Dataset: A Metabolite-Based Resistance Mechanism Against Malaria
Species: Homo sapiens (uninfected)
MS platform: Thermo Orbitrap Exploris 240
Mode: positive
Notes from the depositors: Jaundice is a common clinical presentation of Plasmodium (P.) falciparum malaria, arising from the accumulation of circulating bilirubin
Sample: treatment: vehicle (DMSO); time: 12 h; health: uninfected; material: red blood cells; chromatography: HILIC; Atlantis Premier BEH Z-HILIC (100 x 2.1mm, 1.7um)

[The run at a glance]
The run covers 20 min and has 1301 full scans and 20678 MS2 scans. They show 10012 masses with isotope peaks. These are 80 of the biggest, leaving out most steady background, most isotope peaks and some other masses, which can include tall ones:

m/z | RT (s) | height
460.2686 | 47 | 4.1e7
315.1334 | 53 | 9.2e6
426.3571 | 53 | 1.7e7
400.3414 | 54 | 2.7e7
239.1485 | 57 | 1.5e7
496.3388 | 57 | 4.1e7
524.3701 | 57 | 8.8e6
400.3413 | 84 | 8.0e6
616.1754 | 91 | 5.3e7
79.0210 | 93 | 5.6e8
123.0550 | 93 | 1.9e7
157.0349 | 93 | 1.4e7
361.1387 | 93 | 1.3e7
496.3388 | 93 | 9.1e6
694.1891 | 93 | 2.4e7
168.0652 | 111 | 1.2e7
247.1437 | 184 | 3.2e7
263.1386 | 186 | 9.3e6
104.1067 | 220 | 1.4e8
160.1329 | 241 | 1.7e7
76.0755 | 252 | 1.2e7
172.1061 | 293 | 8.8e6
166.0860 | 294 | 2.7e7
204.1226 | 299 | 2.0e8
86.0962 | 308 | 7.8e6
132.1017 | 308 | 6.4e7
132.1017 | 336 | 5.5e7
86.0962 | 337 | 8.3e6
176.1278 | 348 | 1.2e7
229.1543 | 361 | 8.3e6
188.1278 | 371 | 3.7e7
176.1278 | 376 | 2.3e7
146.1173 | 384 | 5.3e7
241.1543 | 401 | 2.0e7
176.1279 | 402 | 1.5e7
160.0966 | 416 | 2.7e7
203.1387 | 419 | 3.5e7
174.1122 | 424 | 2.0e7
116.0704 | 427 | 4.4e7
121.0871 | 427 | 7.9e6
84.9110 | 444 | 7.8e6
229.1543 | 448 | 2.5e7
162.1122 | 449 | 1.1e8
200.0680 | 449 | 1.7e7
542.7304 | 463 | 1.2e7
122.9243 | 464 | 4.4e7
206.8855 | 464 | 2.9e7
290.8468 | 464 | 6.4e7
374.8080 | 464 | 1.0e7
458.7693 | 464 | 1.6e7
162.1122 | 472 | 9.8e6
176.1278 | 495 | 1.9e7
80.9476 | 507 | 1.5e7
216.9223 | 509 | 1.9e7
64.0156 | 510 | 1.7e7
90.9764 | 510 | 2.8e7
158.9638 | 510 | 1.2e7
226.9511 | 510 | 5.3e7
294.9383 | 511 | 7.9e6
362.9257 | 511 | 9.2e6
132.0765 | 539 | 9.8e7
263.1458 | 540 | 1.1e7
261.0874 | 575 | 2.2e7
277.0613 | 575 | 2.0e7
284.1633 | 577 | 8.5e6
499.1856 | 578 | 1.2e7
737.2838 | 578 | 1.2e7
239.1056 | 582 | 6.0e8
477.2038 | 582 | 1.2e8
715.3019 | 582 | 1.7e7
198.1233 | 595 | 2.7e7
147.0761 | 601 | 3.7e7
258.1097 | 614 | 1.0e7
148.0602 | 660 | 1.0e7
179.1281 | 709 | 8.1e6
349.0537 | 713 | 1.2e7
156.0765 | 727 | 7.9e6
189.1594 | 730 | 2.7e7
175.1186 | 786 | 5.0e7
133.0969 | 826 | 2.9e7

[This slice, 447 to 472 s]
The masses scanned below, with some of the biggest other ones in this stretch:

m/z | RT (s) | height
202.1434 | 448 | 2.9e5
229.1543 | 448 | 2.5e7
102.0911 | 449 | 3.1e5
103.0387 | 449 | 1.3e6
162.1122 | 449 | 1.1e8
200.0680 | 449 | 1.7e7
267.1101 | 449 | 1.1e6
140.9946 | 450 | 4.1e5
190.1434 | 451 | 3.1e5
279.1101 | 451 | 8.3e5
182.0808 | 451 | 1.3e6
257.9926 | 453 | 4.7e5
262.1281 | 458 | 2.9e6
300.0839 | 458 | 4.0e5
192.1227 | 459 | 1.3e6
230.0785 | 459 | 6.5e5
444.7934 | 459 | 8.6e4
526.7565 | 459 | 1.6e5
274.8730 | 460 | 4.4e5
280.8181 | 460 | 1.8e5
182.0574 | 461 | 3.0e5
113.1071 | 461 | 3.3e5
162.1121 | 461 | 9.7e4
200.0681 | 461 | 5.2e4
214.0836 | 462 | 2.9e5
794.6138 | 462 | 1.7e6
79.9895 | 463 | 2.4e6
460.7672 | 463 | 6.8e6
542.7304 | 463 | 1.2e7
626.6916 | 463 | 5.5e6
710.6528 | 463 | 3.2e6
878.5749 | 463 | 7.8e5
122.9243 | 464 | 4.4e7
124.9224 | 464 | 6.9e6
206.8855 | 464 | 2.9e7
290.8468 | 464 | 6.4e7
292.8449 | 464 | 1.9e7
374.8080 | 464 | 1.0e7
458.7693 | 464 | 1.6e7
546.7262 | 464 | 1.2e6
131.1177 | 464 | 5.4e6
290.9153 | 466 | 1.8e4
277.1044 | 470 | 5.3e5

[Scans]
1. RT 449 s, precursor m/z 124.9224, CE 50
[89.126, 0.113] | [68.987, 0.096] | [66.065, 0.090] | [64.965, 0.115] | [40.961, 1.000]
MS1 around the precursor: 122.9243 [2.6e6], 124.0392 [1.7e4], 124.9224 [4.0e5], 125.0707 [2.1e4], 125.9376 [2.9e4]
Reads as inorganic or metal-containing ion.

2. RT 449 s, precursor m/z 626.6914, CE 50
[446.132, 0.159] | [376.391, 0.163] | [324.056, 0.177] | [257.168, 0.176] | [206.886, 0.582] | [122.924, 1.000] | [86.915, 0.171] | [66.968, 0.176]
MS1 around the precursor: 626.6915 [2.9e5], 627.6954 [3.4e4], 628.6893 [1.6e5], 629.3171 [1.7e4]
Reads as inorganic or metal-containing ion.

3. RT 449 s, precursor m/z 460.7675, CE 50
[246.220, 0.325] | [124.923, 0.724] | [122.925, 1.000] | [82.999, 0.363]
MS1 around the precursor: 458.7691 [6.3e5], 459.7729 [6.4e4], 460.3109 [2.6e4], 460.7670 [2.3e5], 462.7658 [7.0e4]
Reads as inorganic or metal-containing ion.

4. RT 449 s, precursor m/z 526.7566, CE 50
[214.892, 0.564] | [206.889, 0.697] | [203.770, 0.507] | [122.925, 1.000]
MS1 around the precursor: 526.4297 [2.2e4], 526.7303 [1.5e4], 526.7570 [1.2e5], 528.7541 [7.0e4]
Reads as inorganic or metal-containing ion.

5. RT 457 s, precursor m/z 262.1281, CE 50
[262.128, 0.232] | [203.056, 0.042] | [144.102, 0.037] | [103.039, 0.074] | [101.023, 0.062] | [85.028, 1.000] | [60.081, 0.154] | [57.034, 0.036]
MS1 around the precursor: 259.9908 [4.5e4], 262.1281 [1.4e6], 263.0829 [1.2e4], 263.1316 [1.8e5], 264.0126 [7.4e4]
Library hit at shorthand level: CAR 4:1;O2 | C11H19NO6 | [M+H]+.
Assigned peaks:
m/z 57.034 C3H5O+
m/z 60.081 C3H10N+
m/z 85.028 C4H5O2+
m/z 101.023 C4H5O3+
m/z 103.039 C4H7O3+
m/z 144.102 C7H14NO2+
m/z 203.056 C8H11O6+
m/z 262.128 C11H20NO6+ (precursor)

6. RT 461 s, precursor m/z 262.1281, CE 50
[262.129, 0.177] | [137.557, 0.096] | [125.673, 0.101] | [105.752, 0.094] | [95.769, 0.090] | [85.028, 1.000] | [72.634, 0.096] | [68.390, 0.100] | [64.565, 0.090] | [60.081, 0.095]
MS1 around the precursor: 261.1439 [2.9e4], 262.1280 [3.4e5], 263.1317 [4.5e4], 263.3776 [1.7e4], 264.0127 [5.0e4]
Ion formula C11H20NO6+; adduct and structure open.
Assigned peaks:
m/z 60.081 C3H10N+
m/z 85.028 C4H5O2+
m/z 262.129 C11H20NO6+ (precursor)

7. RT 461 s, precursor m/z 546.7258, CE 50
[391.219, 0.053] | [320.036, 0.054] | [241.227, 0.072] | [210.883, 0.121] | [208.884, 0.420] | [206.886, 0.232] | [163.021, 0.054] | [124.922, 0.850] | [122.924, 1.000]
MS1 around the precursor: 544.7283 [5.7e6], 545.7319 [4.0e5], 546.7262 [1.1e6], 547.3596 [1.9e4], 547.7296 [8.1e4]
Reads as inorganic or metal-containing ion. This scan alone may not settle the call.

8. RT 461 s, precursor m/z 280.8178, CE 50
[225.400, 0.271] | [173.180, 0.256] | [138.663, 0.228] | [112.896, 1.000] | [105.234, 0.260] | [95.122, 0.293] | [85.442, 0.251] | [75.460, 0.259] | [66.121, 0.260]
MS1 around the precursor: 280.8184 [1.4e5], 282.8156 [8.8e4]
Reads as inorganic or metal-containing ion. This scan alone may not settle the call.

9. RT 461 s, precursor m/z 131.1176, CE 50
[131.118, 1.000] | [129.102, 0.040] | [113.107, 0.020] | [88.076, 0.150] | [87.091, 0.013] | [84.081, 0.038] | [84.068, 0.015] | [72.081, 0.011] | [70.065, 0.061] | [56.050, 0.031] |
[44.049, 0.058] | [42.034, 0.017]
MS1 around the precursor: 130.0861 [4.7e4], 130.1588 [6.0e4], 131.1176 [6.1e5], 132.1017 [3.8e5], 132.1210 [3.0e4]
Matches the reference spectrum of 1-Piperazineethanol. Formula C6H14N2O, ion [M+H]+, structure OCCN1CCNCC1.
Assigned peaks:
m/z 44.049 C2H6N+
m/z 56.050 C3H6N+
m/z 70.065 C4H8N+
m/z 84.081 C5H10N+
m/z 88.076 C4H10NO+
m/z 113.107 C6H13N2+
m/z 131.118 C6H15N2O+ (precursor)

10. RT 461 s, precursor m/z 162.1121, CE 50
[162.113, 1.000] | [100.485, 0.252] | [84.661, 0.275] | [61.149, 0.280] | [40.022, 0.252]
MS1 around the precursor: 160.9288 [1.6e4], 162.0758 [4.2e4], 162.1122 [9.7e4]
Ion formula C7H16NO3+; adduct and structure open. This scan alone may not settle the call. Much of the strong signal is not assigned to this ion.

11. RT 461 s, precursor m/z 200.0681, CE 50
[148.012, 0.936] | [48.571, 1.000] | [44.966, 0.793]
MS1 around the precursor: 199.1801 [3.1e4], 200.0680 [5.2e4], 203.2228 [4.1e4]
Best ion formula, uncertain: C7H15KNO3+. Another ion of the same compound would help confirm this. Much of the strong signal is not assigned to this ion.

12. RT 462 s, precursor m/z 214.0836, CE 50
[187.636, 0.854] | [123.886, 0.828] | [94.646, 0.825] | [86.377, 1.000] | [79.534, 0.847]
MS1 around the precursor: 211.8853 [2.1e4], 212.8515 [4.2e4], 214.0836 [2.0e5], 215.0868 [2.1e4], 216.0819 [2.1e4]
Ion formula C8H17KNO3+; adduct and structure open. Another ion of the same compound would help confirm this. Much of the strong signal is not assigned to this ion.

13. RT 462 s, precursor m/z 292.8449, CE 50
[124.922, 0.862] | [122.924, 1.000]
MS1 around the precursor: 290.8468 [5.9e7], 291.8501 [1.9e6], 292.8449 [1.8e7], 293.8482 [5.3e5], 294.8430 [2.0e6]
Reads as inorganic or metal-containing ion. This scan alone may not settle the call.

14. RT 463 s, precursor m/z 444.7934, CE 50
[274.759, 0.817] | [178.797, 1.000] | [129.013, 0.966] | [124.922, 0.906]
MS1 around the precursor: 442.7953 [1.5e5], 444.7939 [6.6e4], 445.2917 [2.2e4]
Reads as inorganic or metal-containing ion.

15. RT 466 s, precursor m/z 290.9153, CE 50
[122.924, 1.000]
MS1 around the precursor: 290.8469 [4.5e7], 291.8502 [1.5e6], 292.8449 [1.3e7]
Reads as inorganic or metal-containing ion. The spectrum may be mixed.

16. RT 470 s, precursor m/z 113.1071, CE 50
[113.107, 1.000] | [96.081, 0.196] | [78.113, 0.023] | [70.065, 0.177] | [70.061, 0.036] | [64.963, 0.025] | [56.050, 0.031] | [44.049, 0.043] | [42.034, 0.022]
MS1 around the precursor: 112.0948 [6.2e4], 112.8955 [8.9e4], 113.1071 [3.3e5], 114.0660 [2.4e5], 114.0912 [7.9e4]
Ion formula C6H13N2+; adduct and structure open.
Assigned peaks:
m/z 42.034 C2H4N+
m/z 44.049 C2H6N+
m/z 56.050 C3H6N+
m/z 70.065 C4H8N+
m/z 96.081 C6H10N+
m/z 113.107 C6H13N2+ (precursor)

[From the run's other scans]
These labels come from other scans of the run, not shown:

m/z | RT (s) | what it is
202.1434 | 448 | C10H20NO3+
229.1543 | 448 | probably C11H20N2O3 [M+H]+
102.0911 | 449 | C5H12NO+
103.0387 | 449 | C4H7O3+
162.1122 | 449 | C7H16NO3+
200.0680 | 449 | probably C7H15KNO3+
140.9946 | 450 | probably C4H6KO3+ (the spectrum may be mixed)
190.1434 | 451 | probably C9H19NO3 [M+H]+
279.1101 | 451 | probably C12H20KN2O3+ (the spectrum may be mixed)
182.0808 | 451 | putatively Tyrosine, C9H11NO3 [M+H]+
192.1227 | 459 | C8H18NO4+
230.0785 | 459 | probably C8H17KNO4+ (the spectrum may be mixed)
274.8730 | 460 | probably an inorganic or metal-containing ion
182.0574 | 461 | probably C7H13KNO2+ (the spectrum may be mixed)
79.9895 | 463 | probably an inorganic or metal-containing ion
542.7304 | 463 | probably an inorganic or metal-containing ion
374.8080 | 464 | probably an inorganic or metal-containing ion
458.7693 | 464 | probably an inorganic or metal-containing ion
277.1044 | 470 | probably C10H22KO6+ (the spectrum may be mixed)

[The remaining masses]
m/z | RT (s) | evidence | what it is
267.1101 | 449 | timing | probably [M+K]+ of the molecule that gives 229.1543 (C11H20N2O3)
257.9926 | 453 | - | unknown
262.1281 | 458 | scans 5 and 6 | putatively CAR 4:1;O2, C11H19NO6 [M+H]+
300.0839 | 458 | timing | probably [M+K]+ of the molecule that gives 262.1281 (putatively CAR 4:1;O2)
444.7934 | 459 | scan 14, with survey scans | probably an isotope peak of 442.7953
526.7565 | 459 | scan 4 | probably an inorganic or metal-containing ion
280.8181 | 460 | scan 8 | probably an inorganic or metal-containing ion
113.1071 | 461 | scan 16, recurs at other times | C6H13N2+ (perhaps background, or a peak's tail)
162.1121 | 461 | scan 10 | probably C7H16NO3+ (the spectrum may be mixed)
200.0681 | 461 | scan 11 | tentatively C7H15KNO3+ (the spectrum may be mixed)
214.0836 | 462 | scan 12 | probably C8H17KNO3+ (the spectrum may be mixed)
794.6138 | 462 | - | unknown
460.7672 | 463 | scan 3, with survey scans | probably an isotope peak of 458.7693
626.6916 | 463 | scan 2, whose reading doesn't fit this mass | unknown
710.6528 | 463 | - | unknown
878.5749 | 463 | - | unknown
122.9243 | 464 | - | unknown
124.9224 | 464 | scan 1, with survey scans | probably an isotope peak of 122.9243
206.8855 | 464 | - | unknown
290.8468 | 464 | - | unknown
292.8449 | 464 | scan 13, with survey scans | probably an isotope peak of 290.8468
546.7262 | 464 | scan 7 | probably an inorganic or metal-containing ion
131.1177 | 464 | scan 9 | putatively 1-Piperazineethanol, C6H14N2O [M+H]+, usually a lab contaminant
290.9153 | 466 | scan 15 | probably an inorganic or metal-containing ion

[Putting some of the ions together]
- At 448 s, 2 masses probably come from one molecule, C11H20N2O3: 229.1543 [M+H]+ and 267.1101 [M+K]+.
- At 458 s, 2 masses probably come from one molecule, putatively CAR 4:1;O2 (C11H19NO6): 262.1281 [M+H]+ and 300.0839 [M+K]+.